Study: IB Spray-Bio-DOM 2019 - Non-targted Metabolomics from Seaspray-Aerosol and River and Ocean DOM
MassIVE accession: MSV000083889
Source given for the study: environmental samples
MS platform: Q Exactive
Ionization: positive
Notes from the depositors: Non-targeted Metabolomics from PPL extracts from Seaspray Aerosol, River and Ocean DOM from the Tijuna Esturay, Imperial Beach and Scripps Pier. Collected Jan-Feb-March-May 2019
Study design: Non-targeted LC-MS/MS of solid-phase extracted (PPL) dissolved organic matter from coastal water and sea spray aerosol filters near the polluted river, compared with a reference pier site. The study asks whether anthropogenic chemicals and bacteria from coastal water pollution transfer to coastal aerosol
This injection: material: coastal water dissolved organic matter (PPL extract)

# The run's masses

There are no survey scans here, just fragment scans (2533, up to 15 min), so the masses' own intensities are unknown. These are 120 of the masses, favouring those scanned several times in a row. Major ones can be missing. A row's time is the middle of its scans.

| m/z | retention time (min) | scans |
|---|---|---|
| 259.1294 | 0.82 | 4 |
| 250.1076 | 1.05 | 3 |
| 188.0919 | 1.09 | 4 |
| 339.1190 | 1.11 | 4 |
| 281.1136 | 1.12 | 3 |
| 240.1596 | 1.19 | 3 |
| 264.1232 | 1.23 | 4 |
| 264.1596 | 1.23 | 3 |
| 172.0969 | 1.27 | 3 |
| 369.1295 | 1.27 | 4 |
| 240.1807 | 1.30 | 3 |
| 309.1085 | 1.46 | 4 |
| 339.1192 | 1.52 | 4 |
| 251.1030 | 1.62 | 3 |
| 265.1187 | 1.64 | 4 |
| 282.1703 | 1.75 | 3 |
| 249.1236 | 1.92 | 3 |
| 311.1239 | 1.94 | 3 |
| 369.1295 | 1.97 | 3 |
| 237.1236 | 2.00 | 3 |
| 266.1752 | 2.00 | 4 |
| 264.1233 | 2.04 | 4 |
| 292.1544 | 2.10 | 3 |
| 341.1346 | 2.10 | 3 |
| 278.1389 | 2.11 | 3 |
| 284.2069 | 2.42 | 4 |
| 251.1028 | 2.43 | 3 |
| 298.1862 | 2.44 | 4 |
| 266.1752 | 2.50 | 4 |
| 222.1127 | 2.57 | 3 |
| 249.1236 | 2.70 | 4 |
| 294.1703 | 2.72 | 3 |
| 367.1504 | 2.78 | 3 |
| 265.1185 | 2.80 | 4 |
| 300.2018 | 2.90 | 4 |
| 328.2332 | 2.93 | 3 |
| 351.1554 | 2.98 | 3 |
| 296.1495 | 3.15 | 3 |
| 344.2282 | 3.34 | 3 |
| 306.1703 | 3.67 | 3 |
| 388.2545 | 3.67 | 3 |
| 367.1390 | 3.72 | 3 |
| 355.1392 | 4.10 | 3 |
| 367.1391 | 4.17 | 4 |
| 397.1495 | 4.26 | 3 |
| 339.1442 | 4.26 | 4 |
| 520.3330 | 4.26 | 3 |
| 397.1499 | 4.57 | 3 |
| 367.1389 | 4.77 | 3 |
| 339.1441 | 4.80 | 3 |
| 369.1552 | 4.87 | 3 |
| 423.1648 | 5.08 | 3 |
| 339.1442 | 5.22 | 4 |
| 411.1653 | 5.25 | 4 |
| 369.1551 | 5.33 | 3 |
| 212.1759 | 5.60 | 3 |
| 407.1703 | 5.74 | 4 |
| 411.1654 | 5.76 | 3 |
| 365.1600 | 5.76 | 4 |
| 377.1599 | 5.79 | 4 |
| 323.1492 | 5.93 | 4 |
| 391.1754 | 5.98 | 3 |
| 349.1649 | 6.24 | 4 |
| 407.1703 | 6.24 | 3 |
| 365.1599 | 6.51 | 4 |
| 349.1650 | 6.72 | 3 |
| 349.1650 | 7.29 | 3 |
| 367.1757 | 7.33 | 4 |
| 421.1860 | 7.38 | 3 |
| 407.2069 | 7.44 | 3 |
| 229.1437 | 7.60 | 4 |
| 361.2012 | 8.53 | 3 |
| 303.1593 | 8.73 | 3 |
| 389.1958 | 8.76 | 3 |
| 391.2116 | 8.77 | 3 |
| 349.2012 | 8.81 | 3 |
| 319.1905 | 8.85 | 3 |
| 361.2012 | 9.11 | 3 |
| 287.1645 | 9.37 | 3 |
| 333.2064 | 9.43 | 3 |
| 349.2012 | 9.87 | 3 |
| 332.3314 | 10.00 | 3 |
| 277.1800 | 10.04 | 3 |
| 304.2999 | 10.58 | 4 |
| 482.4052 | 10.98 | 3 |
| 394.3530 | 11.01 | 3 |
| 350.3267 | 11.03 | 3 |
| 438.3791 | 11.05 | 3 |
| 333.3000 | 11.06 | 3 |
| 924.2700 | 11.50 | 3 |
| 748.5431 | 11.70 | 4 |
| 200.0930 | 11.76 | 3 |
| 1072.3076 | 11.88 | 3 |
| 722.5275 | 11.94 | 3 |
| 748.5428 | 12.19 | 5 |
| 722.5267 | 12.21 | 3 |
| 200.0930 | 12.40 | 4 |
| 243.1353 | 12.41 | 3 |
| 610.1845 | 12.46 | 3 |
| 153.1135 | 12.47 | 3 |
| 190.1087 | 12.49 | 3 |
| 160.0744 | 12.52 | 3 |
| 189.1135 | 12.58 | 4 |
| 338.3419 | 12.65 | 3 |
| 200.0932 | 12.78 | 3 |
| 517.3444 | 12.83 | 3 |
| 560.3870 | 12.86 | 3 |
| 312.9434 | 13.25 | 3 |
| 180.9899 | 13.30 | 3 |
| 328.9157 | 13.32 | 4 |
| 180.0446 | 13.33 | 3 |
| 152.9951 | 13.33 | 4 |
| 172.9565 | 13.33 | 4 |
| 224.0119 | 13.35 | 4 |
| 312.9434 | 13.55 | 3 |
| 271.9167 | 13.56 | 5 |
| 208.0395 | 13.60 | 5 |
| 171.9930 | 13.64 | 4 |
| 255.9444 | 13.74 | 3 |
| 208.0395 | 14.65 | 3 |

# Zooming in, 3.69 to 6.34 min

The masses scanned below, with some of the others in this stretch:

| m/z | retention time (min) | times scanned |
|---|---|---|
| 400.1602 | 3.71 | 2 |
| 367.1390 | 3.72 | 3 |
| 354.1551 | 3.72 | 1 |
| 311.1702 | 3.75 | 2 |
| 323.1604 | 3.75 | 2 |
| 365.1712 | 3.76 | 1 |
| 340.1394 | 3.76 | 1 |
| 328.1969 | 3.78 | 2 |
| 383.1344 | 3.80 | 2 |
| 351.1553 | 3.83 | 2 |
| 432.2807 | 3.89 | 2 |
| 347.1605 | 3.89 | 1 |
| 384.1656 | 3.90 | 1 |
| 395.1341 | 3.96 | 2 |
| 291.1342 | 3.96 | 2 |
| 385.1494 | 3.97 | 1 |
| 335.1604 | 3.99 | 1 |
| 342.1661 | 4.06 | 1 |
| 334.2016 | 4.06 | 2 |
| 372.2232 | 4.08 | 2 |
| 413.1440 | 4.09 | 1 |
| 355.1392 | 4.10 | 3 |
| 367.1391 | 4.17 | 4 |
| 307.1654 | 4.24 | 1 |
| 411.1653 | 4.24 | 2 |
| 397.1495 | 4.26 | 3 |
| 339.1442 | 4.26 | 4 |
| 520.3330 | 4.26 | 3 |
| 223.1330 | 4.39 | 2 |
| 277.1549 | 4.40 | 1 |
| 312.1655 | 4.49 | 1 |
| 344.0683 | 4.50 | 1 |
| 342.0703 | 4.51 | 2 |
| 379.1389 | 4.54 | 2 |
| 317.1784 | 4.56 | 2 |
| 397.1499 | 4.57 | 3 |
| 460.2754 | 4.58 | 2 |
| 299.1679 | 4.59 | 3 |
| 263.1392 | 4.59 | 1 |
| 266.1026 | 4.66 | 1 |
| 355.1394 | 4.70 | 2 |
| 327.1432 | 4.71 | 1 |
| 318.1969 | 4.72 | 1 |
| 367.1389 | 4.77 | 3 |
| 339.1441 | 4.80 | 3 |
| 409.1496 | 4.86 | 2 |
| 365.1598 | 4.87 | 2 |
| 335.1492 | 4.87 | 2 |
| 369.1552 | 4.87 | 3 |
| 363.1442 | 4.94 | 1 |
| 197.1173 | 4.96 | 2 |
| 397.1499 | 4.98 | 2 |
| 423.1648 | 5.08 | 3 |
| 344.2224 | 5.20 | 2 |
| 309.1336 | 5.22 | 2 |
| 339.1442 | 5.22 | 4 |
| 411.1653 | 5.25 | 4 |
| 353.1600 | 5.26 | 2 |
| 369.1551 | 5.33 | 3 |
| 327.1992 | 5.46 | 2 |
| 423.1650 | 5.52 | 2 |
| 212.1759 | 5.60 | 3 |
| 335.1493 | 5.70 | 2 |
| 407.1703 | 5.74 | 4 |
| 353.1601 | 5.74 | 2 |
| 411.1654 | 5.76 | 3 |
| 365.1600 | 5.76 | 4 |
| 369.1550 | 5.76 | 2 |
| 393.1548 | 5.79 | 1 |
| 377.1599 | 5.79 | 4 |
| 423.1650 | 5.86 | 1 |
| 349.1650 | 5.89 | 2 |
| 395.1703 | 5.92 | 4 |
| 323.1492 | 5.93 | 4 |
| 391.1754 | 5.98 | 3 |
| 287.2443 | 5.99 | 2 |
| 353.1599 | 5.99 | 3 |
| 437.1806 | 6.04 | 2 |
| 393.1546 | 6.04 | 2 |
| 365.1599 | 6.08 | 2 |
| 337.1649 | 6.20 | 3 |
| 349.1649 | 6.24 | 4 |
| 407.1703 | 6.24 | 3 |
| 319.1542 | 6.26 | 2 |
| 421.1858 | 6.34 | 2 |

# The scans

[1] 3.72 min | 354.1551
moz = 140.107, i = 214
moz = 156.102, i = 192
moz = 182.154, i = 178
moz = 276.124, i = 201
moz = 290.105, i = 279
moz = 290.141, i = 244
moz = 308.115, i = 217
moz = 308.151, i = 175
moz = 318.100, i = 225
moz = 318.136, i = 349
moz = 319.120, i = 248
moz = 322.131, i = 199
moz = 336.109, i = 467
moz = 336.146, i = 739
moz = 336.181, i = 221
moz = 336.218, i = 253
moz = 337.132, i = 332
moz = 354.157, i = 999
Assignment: Ion formula probably C17H24NO7+.

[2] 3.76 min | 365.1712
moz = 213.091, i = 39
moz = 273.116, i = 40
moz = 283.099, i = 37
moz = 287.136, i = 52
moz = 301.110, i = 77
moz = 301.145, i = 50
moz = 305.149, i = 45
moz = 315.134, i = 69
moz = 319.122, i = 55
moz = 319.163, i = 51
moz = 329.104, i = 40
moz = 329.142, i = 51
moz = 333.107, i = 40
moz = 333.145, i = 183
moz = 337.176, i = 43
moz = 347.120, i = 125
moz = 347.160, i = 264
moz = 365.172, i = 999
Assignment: Ion formula probably C18H25N2O6+. A better scan would help confirm this.
Peak formulas, by exact mass:
213.091: C14H13O2+ (C4H12N2O4 lost)
287.136: C13H21NO6+•
315.134: C17H19N2O4+
333.145: C17H21N2O5+ (CH4O lost)
337.176: C17H25N2O5+ (CO lost)
347.160: C18H23N2O5+ (H2O lost)
365.172: C18H25N2O6+ precursor

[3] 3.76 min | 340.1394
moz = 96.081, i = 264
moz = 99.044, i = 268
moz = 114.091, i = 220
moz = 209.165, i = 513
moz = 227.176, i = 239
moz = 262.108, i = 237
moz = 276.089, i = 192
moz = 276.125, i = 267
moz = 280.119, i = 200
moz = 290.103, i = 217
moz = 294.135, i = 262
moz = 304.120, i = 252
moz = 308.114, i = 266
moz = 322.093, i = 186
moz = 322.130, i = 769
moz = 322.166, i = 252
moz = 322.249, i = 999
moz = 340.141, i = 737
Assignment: Ion formula probably C16H22NO7+. This ion alone may not settle the call.

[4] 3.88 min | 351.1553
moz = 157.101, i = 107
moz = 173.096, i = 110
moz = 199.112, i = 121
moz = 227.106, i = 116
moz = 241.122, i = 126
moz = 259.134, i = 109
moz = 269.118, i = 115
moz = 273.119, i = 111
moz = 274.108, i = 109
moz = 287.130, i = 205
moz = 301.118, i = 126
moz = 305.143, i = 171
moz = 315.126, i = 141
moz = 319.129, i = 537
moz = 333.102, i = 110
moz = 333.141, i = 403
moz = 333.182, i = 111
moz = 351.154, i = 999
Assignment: C17H23N2O6+; most likely C17H22N2O6 as [M+H]+. No structure assigned. A better scan would help confirm this.
Peak formulas, by exact mass:
157.101: C12H13+ (C5H10N2O6 lost)
173.096: C12H13O+ (C5H10N2O5 lost)
199.112: C14H15O+ (C3H8N2O5 lost)
227.106: C15H15O2+ (C2H8N2O4 lost)
241.122: C16H17O2+ (CH6N2O4 lost)
259.134: C16H19O3+ (CH4N2O3 lost)
274.108: C15H16NO4+ (C2H7NO2 lost)
301.118: C16H17N2O4+
319.129: C16H19N2O5+ (CH4O lost)
351.154: C17H23N2O6+ precursor

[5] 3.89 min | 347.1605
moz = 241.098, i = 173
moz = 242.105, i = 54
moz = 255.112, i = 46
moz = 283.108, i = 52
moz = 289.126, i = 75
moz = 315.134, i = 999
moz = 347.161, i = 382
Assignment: Tentatively COc1cc(-c2nc3c(n2O)C(=O)CC(C)(C)C3)cc(OC)c1OC or a related isomer (C18H22N2O5, [M+H]+).
Peak formulas, by exact mass:
241.098: C14H13N2O2+ (C4H10O3 lost)
255.112: C15H15N2O2+ (C3H8O3 lost)
283.108: C16H15N2O3+
315.134: C17H19N2O4+ (CH4O lost)
347.161: C18H23N2O5+ precursor

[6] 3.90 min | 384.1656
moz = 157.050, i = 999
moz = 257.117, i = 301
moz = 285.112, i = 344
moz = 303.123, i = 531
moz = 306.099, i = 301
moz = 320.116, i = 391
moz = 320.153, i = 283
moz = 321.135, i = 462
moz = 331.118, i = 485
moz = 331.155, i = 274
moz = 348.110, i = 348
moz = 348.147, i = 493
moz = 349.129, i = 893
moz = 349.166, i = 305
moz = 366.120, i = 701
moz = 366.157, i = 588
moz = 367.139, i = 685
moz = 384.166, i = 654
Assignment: Composition C18H26NO8+; not identified further. A better scan would help confirm this.
Peak formulas, by exact mass:
157.050: C7H9O4+
257.117: C16H17O3+
285.112: C17H17O4+
303.123: C17H19O5+
331.118: C18H19O6+ (2 H2O + NH3 lost)
349.129: C18H21O7+ (H2O + NH3 lost)
367.139: C18H23O8+ (NH3 lost)
384.166: C18H26NO8+ precursor

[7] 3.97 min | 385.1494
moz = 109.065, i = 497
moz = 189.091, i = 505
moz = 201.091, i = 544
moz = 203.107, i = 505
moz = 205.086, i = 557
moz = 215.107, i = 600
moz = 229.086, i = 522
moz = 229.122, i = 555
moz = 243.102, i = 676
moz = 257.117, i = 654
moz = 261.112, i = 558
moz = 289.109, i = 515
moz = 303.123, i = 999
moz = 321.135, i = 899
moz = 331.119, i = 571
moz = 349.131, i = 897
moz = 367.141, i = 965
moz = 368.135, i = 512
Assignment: C18H25O9+; most likely C18H24O9 as [M+H]+. No structure assigned.
Peak formulas, by exact mass:
109.065: C7H9O+
189.091: C12H13O2+ (C6H12O7 lost)
201.091: C13H13O2+ (C5H12O7 lost)
203.107: C13H15O2+ (C5H10O7 lost)
205.086: C12H13O3+ (C6H12O6 lost)
215.107: C14H15O2+ (C4H10O7 lost)
229.122: C15H17O2+ (C3H8O7 lost)
243.102: C15H15O3+
257.117: C16H17O3+
261.112: C15H17O4+ (C3H8O5 lost)
303.123: C17H19O5+
331.119: C18H19O6+ (3 H2O lost)

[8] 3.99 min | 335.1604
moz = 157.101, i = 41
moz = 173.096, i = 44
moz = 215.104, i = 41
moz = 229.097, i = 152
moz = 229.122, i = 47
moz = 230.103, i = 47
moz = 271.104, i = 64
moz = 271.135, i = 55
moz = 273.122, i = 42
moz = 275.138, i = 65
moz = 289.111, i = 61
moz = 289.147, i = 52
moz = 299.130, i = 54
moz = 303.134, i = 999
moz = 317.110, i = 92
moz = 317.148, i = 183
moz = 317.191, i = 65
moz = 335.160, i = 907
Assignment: Ion formula probably C17H23N2O5+.
Peak formulas, by exact mass:
157.101: C12H13+ (C5H10N2O5 lost)
173.096: C12H13O+ (C5H10N2O4 lost)
229.097: C13H13N2O2+ (C4H10O3 lost)
229.122: C15H17O2+ (C2H6N2O3 lost)
303.134: C16H19N2O4+ (CH4O lost)
335.160: C17H23N2O5+ precursor

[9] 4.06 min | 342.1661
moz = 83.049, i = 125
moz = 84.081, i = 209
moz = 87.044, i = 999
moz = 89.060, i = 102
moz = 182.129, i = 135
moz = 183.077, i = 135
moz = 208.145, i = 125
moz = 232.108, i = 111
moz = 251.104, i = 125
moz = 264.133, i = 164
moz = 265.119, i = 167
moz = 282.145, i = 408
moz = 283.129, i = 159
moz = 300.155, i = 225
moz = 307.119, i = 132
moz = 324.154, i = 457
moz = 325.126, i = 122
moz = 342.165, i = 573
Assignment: Ion formula probably C15H24N3O6+.
Peak formulas, by exact mass:
83.049: C5H7O+
84.081: C5H10N+
87.044: C4H7O2+
89.060: C4H9O2+
182.129: C9H16N3O+ (C6H8O5 lost)
183.077: C8H11N2O3+ (C7H13NO3 lost)
208.145: C11H18N3O+ (C4H6O5 lost)
232.108: C12H14N3O2+
251.104: C12H15N2O4+ (C3H9NO2 lost)
265.119: C13H17N2O4+ (C2H7NO2 lost)
282.145: C13H20N3O4+ (C2H4O2 lost)
283.129: C13H19N2O5+ (C2H5NO lost)
300.155: C13H22N3O5+ (C2H2O lost)
342.165: C15H24N3O6+ precursor

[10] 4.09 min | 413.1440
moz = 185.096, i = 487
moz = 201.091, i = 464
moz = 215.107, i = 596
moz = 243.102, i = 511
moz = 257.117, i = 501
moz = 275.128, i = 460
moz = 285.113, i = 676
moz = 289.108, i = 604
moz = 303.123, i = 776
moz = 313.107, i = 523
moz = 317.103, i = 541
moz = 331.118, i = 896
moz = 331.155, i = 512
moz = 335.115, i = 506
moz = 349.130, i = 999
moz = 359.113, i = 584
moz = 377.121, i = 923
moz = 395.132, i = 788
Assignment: C19H25O10+; most likely C19H24O10 as [M+H]+. No structure assigned.
Peak formulas, by exact mass:
185.096: C13H13O+
201.091: C13H13O2+
215.107: C14H15O2+ (C5H10O8 lost)
243.102: C15H15O3+ (C4H10O7 lost)
257.117: C16H17O3+ (C3H8O7 lost)
275.128: C16H19O4+ (C3H6O6 lost)
285.113: C17H17O4+
289.108: C16H17O5+ (C3H8O5 lost)
303.123: C17H19O5+ (C2H6O5 lost)
313.107: C18H17O5+
317.103: C17H17O6+
331.118: C18H19O6+
359.113: C19H19O7+ (3 H2O lost)

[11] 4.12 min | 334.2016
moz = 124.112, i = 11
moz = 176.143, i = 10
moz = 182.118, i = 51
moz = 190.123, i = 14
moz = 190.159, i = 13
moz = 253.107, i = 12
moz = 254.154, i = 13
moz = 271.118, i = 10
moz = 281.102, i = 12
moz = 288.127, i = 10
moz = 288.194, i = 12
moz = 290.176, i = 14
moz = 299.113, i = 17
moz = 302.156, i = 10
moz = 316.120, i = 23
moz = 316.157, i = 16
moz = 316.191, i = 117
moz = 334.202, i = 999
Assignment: C19H28NO4+; most likely C19H27NO4 as [M+H]+. No structure assigned.
Peak formulas, by exact mass:
124.112: C8H14N+
176.143: C12H18N+ (C7H10O4 lost)
182.118: C10H16NO2+ (C9H12O2 lost)
190.123: C12H16NO+ (C7H12O3 lost)
190.159: C13H20N+ (C6H8O4 lost)
254.154: C17H20NO+
290.176: C17H24NO3+ (C2H4O lost)
316.191: C19H26NO3+ (H2O lost)
334.202: C19H28NO4+ precursor

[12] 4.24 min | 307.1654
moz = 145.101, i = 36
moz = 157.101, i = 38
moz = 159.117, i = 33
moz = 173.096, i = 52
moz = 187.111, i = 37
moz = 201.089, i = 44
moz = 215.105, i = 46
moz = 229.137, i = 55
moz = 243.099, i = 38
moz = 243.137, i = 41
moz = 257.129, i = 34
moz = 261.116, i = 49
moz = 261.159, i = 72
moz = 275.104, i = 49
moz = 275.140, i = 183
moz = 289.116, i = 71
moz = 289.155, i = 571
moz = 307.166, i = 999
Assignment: C16H23N2O4+; most likely C16H22N2O4 as [M+H]+. No structure assigned.
Peak formulas, by exact mass:
145.101: C11H13+ (C5H10N2O4 lost)
157.101: C12H13+ (C4H10N2O4 lost)
159.117: C12H15+ (C4H8N2O4 lost)
173.096: C12H13O+ (C4H10N2O3 lost)
257.129: C15H17N2O2+
261.159: C15H21N2O2+ (CH2O2 lost)
275.140: C15H19N2O3+ (CH4O lost)
289.155: C16H21N2O3+ (H2O lost)
307.166: C16H23N2O4+ precursor

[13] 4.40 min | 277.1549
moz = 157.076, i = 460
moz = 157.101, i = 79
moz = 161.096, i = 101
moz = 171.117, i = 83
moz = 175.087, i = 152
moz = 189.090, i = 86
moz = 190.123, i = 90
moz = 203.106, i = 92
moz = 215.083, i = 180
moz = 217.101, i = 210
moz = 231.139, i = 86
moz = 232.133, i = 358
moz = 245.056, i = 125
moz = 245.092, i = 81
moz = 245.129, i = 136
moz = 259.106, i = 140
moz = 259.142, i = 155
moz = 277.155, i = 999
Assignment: Composition C15H21N2O3+; not identified further. A better scan would help confirm this.
Peak formulas, by exact mass:
157.076: C10H9N2+ (C5H12O3 lost)
157.101: C12H13+ (C3H8N2O3 lost)
161.096: C11H13O+ (C4H8N2O2 lost)
171.117: C13H15+ (C2H6N2O3 lost)
175.087: C10H11N2O+ (C5H10O2 lost)
189.090: C12H13O2+ (C3H8N2O lost)
190.123: C12H16NO+ (C3H5NO2 lost)
215.083: C12H11N2O2+
232.133: C14H18NO2+ (CH3NO lost)
245.129: C14H17N2O2+ (CH4O lost)
277.155: C15H21N2O3+ precursor

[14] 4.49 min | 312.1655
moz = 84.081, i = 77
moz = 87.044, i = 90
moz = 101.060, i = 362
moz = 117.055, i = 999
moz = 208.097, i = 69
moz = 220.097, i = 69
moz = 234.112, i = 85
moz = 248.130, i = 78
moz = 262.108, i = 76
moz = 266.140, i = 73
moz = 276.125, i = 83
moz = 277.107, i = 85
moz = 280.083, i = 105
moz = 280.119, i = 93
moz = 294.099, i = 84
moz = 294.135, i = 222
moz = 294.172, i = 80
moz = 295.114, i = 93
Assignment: C12H26NO8+; most likely C12H22O8 as [M+NH4]+. No structure assigned.
Peak formulas, by exact mass:
87.044: C4H7O2+
101.060: C5H9O2+
117.055: C5H9O3+ (C7H17NO5 lost)
208.097: C11H14NO3+
Candidates for C12H22O8 [M+NH4]+, with the chance of each:
COC(=O)COCCOCCOCCOCC(=O)OC, p=16%
O=C(O)CCOCCOCCOCCOCCC(=O)O, p=6%
not listed, p=78%

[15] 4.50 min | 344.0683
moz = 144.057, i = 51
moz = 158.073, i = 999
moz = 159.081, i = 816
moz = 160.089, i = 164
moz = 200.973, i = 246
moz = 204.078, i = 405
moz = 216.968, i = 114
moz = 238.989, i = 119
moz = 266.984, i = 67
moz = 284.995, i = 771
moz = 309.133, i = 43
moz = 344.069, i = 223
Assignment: Reads as calcium adduct ion (CaC9H22NO8S+).

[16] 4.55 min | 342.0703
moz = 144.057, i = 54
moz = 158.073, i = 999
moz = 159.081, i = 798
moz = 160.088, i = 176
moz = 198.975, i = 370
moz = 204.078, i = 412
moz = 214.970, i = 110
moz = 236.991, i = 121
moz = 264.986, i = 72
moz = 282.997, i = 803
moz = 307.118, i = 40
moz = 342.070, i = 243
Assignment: Ion formula probably C15H21BrNO3+.
Peak formulas, by exact mass:
158.073: C11H10O+•
159.081: C11H11O+ (C4H10BrNO2 lost)
160.088: C11H12O+•
198.975: C8H8BrO+ (C7H13NO2 lost)
204.078: C12H12O3+•
214.970: C8H8BrO2+ (C7H13NO lost)
236.991: C11H10BrO+ (C4H11NO2 lost)
264.986: C12H10BrO2+
282.997: C12H12BrO3+ (C3H9N lost)
342.070: C15H21BrNO3+ precursor

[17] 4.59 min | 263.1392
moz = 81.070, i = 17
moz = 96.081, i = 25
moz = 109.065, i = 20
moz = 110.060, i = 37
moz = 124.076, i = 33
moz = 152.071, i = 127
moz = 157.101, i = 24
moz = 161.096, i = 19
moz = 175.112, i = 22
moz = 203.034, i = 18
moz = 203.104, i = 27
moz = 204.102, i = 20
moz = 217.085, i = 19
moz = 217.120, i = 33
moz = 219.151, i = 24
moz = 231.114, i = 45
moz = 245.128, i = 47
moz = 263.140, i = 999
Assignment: Composition C14H19N2O3+; not identified further. A better scan would help confirm this.
Peak formulas, by exact mass:
81.070: C6H9+ (C8H10N2O3 lost)
96.081: C6H10N+ (C8H9NO3 lost)
109.065: C7H9O+ (C7H10N2O2 lost)
110.060: C6H8NO+ (C8H11NO2 lost)
124.076: C7H10NO+ (C7H9NO2 lost)
152.071: C8H10NO2+ (C6H9NO lost)
157.101: C12H13+ (C2H6N2O3 lost)
161.096: C11H13O+ (C3H6N2O2 lost)
175.112: C12H15O+ (C2H4N2O2 lost)
204.102: C12H14NO2+ (C2H5NO lost)
217.085: C13H13O3+ (CH6N2 lost)
231.114: C13H15N2O2+ (CH4O lost)
263.140: C14H19N2O3+ precursor

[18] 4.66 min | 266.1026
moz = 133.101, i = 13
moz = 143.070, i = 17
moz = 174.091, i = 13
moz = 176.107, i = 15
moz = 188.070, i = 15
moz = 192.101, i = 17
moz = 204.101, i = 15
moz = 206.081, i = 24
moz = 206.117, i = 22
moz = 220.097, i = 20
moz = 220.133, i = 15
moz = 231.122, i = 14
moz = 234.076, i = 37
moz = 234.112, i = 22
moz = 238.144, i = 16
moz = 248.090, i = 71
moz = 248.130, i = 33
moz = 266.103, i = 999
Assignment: Composition C13H16NO5+; not identified further.
Peak formulas, by exact mass:
133.101: C10H13+ (C3H3NO5 lost)
143.070: C7H11O3+ (C6H5NO2 lost)
174.091: C11H12NO+ (C2H4O4 lost)
176.107: C11H14NO+ (C2H2O4 lost)
188.070: C11H10NO2+ (C2H6O3 lost)
204.101: C12H14NO2+ (CH2O3 lost)
206.081: C11H12NO3+ (C2H4O2 lost)
220.097: C12H14NO3+ (CH2O2 lost)
234.076: C12H12NO4+ (CH4O lost)
266.103: C13H16NO5+ precursor

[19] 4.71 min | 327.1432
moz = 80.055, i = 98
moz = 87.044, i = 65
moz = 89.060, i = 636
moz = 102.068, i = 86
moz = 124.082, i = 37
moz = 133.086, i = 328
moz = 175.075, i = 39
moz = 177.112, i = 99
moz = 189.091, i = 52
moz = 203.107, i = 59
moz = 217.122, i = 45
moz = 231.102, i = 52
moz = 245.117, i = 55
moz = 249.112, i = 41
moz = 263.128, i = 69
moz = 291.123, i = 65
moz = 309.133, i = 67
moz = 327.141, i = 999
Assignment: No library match. Candidate ion formulas, none certain: C16H23O7+ 0.83. If right, neutral C16H22O7, [M+H]+. If C16H23O7+: assigned product ions: 309.133 C16H21O6+, 291.123 C16H19O5+, 263.128 C15H19O4+, 249.112 C14H17O4+, 245.117 C15H17O3+, 231.102 C14H15O3+, 217.122 C14H17O2+, 203.107 C13H15O2+, 189.091 C12H13O2+, 177.112 C8H17O4+, 175.075 C11H11O2+, 133.086 C6H13O3+, 89.060 C4H9O2+, 87.044 C4H7O2+. Mass differences fit H2O to 309.133, 2 H2O to 291.123, CH2O2 + H2O to 263.128.

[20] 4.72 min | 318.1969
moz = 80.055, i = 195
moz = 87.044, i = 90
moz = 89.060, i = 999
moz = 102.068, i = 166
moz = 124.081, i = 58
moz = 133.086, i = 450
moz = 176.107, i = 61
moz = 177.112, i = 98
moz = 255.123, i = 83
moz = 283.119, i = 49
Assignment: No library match. No formula scored well. By mass alone: 89.060 C4H9O2+, 87.044 C4H7O2+.

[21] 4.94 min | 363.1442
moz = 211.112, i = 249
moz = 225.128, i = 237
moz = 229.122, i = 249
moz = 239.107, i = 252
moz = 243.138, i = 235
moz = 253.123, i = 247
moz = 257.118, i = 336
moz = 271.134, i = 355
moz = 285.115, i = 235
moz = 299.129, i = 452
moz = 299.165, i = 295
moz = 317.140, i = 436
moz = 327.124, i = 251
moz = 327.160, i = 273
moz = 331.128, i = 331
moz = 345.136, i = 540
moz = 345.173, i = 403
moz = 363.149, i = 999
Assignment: C19H23O7+; most likely C19H22O7 as [M+H]+. No structure assigned.
Peak formulas, by exact mass:
211.112: C15H15O+ (C4H8O6 lost)
225.128: C16H17O+ (C3H6O6 lost)
229.122: C15H17O2+ (C4H6O5 lost)
239.107: C16H15O2+ (C3H8O5 lost)
243.138: C16H19O2+ (C3H4O5 lost)
253.123: C17H17O2+ (C2H6O5 lost)
257.118: C16H17O3+ (C3H6O4 lost)
271.134: C17H19O3+ (C2H4O4 lost)
299.129: C18H19O4+ (CH2O2 + H2O lost)
327.124: C19H19O5+ (2 H2O lost)

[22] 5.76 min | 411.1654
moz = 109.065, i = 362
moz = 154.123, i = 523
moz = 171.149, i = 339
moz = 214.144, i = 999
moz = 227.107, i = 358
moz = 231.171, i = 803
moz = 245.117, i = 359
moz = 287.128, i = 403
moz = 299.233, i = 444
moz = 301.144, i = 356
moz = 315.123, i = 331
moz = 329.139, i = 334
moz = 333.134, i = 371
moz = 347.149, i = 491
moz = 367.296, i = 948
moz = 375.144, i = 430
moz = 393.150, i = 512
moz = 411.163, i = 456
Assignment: C20H27O9+; most likely C20H26O9 as [M+H]+. No structure assigned.
Peak formulas, by exact mass:
109.065: C7H9O+
227.107: C15H15O2+ (C5H12O7 lost)
245.117: C15H17O3+ (C5H10O6 lost)
287.128: C17H19O4+ (C3H8O5 lost)
301.144: C18H21O4+ (C2H6O5 lost)
315.123: C18H19O5+
329.139: C19H21O5+
333.134: C18H21O6+ (C2H6O3 lost)
347.149: C19H23O6+ (CH2O2 + H2O lost)
375.144: C20H23O7+ (2 H2O lost)
411.163: C20H27O9+ precursor

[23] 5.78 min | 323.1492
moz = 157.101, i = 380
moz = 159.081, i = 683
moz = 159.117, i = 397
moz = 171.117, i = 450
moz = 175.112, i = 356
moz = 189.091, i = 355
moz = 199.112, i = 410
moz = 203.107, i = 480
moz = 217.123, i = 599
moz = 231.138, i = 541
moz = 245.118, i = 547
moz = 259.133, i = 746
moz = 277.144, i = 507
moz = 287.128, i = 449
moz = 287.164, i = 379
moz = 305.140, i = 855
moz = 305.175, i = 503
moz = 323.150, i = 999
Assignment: C17H23O6+; most likely C17H22O6 as [M+H]+. No structure assigned.
Peak formulas, by exact mass:
157.101: C12H13+ (C5H10O6 lost)
159.081: C11H11O+ (C6H12O5 lost)
159.117: C12H15+ (C5H8O6 lost)
171.117: C13H15+ (C4H8O6 lost)
175.112: C12H15O+ (C5H8O5 lost)
189.091: C12H13O2+ (C5H10O4 lost)
199.112: C14H15O+ (C3H8O5 lost)
203.107: C13H15O2+ (C4H8O4 lost)
217.123: C14H17O2+ (C3H6O4 lost)
231.138: C15H19O2+ (C2H4O4 lost)
245.118: C15H17O3+ (C2H6O3 lost)
259.133: C16H19O3+ (CH2O2 + H2O lost)
277.144: C16H21O4+ (CH2O2 lost)
287.128: C17H19O4+ (2 H2O lost)
323.150: C17H23O6+ precursor

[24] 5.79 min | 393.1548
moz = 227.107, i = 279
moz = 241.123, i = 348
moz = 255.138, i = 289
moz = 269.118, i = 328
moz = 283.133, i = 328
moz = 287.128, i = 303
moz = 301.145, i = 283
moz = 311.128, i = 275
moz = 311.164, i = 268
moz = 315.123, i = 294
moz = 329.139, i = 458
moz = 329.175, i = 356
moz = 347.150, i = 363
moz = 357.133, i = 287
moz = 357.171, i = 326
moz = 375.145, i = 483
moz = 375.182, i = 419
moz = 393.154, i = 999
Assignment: C20H25O8+; most likely C20H24O8 as [M+H]+. No structure assigned.
Peak formulas, by exact mass:
227.107: C15H15O2+ (C5H10O6 lost)
241.123: C16H17O2+ (C4H8O6 lost)
255.138: C17H19O2+ (C3H6O6 lost)
269.118: C17H17O3+ (C3H8O5 lost)
283.133: C18H19O3+ (C2H6O5 lost)
287.128: C17H19O4+ (C3H6O4 lost)
301.145: C18H21O4+ (C2H4O4 lost)
311.128: C19H19O4+
315.123: C18H19O5+ (C2H6O3 lost)
329.139: C19H21O5+ (CH2O2 + H2O lost)
347.150: C19H23O6+ (CH2O2 lost)
357.133: C20H21O6+ (2 H2O lost)
375.145: C20H23O7+ (H2O lost)
393.154: C20H25O8+ precursor

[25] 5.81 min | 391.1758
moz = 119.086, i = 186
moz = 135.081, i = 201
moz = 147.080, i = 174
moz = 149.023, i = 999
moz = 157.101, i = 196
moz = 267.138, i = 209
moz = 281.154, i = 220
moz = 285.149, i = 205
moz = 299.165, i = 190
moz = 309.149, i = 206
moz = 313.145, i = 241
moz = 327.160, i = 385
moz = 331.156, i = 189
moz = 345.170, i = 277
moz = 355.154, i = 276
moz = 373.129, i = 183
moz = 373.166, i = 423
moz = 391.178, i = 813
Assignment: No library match. No formula scored well. Mass differences fit H2O to 373.166, 2 H2O to 355.154, CH2O2 to 345.170, CH2O2 + H2O to 327.160. By mass alone: 157.101 C12H13+, 135.081 C9H11O+, 119.086 C9H11+.

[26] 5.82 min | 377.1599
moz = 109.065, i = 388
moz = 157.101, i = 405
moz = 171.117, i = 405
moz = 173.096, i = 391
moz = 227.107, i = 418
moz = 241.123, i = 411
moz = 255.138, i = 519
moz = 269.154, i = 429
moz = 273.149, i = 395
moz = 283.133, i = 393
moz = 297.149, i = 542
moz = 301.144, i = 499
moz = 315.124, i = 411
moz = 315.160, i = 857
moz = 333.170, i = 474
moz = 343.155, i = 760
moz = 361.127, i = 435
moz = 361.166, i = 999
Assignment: Composition C20H25O7+; not identified further.
Peak formulas, by exact mass:
109.065: C7H9O+
157.101: C12H13+
171.117: C13H15+
173.096: C12H13O+
227.107: C15H15O2+ (C5H10O5 lost)
241.123: C16H17O2+ (C4H8O5 lost)
255.138: C17H19O2+ (C3H6O5 lost)
269.154: C18H21O2+ (C2H4O5 lost)
273.149: C17H21O3+ (C3H4O4 lost)
283.133: C18H19O3+ (C2H6O4 lost)
297.149: C19H21O3+ (CH4O4 lost)
301.144: C18H21O4+ (C2H4O3 lost)
315.124: C18H19O5+ (C2H6O2 lost)
315.160: C19H23O4+ (CH2O3 lost)
333.170: C19H25O5+ (CO2 lost)
361.127: C19H21O7+ (CH4 lost)

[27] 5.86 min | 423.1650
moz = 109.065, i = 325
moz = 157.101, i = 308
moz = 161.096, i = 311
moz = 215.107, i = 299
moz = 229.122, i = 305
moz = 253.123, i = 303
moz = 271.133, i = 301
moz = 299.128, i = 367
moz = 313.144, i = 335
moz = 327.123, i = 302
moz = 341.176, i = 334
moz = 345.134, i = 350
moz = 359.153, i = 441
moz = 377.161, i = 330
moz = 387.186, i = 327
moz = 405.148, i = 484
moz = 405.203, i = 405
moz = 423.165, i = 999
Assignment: Composition C21H27O9+; not identified further.
Peak formulas, by exact mass:
109.065: C7H9O+
157.101: C12H13+
161.096: C11H13O+
215.107: C14H15O2+
229.122: C15H17O2+ (C6H10O7 lost)
253.123: C17H17O2+ (C4H10O7 lost)
271.133: C17H19O3+ (C4H8O6 lost)
299.128: C18H19O4+ (C3H8O5 lost)
313.144: C19H21O4+ (C2H6O5 lost)
327.123: C19H19O5+
345.134: C19H21O6+ (C2H6O3 lost)
377.161: C20H25O7+ (CH2O2 lost)
423.165: C21H27O9+ precursor

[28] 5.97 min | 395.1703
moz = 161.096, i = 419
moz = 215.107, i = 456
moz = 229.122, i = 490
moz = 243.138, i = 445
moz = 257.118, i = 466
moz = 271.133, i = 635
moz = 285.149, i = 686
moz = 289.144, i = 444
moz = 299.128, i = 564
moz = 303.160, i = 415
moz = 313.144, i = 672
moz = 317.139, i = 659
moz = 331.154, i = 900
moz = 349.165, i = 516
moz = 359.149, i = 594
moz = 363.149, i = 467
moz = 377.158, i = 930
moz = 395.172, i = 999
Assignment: C20H27O8+; most likely C20H26O8 as [M+H]+. No structure assigned.
Peak formulas, by exact mass:
161.096: C11H13O+
215.107: C14H15O2+ (C6H12O6 lost)
229.122: C15H17O2+ (C5H10O6 lost)
243.138: C16H19O2+ (C4H8O6 lost)
257.118: C16H17O3+ (C4H10O5 lost)
271.133: C17H19O3+ (C3H8O5 lost)
285.149: C18H21O3+ (C2H6O5 lost)
289.144: C17H21O4+ (C3H6O4 lost)
299.128: C18H19O4+
303.160: C18H23O4+ (C2H4O4 lost)
313.144: C19H21O4+
317.139: C18H21O5+ (C2H6O3 lost)
331.154: C19H23O5+ (CH2O2 + H2O lost)
349.165: C19H25O6+ (CH2O2 lost)
359.149: C20H23O6+ (2 H2O lost)
395.172: C20H27O8+ precursor

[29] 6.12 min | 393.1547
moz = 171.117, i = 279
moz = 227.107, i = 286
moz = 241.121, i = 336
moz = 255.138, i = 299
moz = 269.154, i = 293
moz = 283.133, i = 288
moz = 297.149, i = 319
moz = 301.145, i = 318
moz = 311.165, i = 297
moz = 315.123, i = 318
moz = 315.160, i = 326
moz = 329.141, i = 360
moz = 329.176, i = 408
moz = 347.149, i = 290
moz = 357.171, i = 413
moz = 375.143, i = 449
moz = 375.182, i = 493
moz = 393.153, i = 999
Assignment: C20H25O8+; most likely C20H24O8 as [M+H]+. No structure assigned.
Peak formulas, by exact mass:
171.117: C13H15+
227.107: C15H15O2+ (C5H10O6 lost)
255.138: C17H19O2+ (C3H6O6 lost)
269.154: C18H21O2+ (C2H4O6 lost)
283.133: C18H19O3+ (C2H6O5 lost)
297.149: C19H21O3+ (CH4O5 lost)
301.145: C18H21O4+ (C2H4O4 lost)
315.123: C18H19O5+ (C2H6O3 lost)
315.160: C19H23O4+ (CH2O4 lost)
347.149: C19H23O6+ (CH2O2 lost)
375.143: C20H23O7+ (H2O lost)
393.153: C20H25O8+ precursor

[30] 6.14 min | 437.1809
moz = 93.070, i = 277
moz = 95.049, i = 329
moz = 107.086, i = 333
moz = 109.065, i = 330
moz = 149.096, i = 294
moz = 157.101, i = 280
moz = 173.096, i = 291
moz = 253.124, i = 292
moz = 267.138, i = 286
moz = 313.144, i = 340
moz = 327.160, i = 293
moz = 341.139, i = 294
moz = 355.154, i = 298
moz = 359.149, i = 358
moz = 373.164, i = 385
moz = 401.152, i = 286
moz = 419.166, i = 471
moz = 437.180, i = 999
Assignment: C22H29O9+; most likely C22H28O9 as [M+H]+. No structure assigned.
Peak formulas, by exact mass:
93.070: C7H9+
95.049: C6H7O+
107.086: C8H11+
109.065: C7H9O+
149.096: C10H13O+
157.101: C12H13+
173.096: C12H13O+
267.138: C18H19O2+ (C4H10O7 lost)
313.144: C19H21O4+ (C3H8O5 lost)
327.160: C20H23O4+ (C2H6O5 lost)
341.139: C20H21O5+
355.154: C21H23O5+
359.149: C20H23O6+ (C2H6O3 lost)
373.164: C21H25O6+ (CH2O2 + H2O lost)
437.180: C22H29O9+ precursor

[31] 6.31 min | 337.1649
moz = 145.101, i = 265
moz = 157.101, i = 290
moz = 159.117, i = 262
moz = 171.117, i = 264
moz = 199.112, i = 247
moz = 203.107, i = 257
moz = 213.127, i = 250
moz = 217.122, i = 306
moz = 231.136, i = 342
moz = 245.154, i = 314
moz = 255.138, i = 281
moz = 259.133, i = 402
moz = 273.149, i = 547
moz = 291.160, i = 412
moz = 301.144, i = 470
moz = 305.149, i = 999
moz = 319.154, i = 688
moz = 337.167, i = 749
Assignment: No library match. No formula scored well. Mass differences fit H2O to 319.154, 2 H2O to 301.144, CH2O2 to 291.160, CH2O2 + H2O to 273.149. By mass alone: 171.117 C13H15+, 159.117 C12H15+, 157.101 C12H13+, 145.101 C11H13+.

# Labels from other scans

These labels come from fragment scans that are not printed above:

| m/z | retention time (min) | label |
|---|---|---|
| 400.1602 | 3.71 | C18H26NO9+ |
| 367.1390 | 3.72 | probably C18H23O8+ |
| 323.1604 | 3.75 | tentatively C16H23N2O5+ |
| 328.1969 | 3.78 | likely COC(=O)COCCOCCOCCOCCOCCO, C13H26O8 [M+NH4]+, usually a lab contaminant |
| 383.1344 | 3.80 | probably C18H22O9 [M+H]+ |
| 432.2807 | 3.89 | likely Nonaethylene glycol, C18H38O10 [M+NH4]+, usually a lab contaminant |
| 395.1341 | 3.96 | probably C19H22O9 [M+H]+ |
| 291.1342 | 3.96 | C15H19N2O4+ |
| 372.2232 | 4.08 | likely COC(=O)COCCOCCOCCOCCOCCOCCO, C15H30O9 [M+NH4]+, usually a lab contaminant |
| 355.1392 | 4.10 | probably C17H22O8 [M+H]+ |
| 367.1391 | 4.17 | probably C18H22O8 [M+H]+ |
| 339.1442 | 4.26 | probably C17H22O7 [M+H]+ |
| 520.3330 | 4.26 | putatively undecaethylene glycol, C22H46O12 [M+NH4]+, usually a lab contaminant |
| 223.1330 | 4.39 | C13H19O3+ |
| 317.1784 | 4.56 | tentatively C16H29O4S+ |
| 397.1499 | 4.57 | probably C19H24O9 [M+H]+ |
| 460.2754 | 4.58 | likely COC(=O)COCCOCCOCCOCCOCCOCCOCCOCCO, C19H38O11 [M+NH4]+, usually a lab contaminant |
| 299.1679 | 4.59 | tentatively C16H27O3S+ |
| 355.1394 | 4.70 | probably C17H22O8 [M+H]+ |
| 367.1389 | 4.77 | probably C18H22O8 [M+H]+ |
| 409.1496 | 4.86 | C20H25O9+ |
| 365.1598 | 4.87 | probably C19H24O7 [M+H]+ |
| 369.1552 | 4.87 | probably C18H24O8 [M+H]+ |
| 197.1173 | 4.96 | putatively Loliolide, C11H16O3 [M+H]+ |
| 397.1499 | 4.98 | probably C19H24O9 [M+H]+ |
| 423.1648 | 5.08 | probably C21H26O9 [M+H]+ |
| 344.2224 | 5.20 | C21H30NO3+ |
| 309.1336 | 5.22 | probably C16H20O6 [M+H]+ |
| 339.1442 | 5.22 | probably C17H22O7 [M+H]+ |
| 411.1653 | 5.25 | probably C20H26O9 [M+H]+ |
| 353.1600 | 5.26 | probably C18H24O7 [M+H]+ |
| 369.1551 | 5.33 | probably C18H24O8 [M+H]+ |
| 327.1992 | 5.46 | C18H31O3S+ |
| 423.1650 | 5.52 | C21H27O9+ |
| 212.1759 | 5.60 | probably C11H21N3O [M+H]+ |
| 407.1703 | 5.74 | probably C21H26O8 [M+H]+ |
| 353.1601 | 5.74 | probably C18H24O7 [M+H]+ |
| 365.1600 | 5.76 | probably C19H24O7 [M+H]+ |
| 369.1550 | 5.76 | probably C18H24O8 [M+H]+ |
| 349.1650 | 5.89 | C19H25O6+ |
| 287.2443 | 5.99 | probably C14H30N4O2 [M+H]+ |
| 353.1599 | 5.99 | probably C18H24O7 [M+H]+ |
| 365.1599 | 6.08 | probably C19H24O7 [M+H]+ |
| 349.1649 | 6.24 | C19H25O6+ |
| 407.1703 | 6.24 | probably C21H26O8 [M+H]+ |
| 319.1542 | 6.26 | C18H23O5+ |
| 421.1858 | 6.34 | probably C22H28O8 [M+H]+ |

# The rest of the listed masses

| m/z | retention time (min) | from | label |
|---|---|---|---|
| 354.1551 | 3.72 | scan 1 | tentatively C17H24NO7+ |
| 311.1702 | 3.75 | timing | probably [M+H]+ of the molecule that gives 328.1969 (likely COC(=O)COCCOCCOCCOCCOCCO), usually a lab contaminant |
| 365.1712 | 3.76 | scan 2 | tentatively C18H25N2O6+ |
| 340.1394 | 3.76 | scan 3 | tentatively C16H22NO7+ |
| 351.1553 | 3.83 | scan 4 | probably C17H22N2O6 [M+H]+ |
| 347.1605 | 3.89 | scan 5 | tentatively COc1cc(-c2nc3c(n2O)C(=O)CC(C)(C)C3)cc(OC)c1OC or an isomer, C18H22N2O5 [M+H]+ |
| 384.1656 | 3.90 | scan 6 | probably C18H26NO8+ |
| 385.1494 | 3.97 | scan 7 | probably C18H24O9 [M+H]+ |
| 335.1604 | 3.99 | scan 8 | tentatively C17H23N2O5+ |
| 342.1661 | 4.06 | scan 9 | tentatively C15H24N3O6+ |
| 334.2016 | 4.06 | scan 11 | probably C19H27NO4 [M+H]+ |
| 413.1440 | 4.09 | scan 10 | probably C19H24O10 [M+H]+ |
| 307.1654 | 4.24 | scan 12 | probably C16H22N2O4 [M+H]+ |
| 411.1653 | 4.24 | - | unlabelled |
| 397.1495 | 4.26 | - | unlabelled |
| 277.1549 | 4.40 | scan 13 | probably C15H21N2O3+ |
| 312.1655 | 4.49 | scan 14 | probably C12H22O8 [M+NH4]+ |
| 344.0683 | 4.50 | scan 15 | probably a calcium adduct ion |
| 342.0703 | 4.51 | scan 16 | tentatively C15H21BrNO3+ |
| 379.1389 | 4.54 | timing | probably [M+H-H2O]+ of the molecule that gives 397.1499 (C19H24O9) |
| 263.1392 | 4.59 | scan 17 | probably C14H19N2O3+ |
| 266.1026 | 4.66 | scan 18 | C13H16NO5+ |
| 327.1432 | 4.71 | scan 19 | unlabelled |
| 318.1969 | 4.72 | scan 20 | unlabelled |
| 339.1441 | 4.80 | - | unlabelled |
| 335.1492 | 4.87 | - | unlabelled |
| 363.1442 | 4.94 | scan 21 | probably C19H22O7 [M+H]+ |
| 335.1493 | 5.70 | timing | probably [M+H-H2O]+ of the molecule that gives 353.1601 (C18H24O7) |
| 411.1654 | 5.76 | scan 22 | probably C20H26O9 [M+H]+ |
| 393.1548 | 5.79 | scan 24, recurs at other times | probably C20H24O8 [M+H]+ (perhaps background, or a peak's tail) |
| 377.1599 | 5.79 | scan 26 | C20H25O7+ |
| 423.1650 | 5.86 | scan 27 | C21H27O9+ |
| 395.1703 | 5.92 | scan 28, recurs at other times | probably C20H26O8 [M+H]+ (perhaps background, or a peak's tail) |
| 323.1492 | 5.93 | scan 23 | probably C17H22O6 [M+H]+ |
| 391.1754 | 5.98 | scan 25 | unlabelled |
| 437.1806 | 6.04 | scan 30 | probably C22H28O9 [M+H]+ |
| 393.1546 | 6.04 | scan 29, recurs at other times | probably C20H24O8 [M+H]+ (perhaps background, or a peak's tail) |
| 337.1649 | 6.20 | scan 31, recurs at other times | unlabelled (perhaps background, or a peak's tail) |

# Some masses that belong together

- At 3.78 min, 2 masses probably come from one molecule, likely COC(=O)COCCOCCOCCOCCOCCO (C13H26O8), usually a lab contaminant: 328.1969 [M+NH4]+ and 311.1702 [M+H]+.
- At 4.57 min, 2 masses probably come from one molecule, C19H24O9: 397.1499 [M+H]+ and 379.1389 [M+H-H2O]+.
- At 5.74 min, 2 masses probably come from one molecule, C18H24O7: 353.1601 [M+H]+ and 335.1493 [M+H-H2O]+.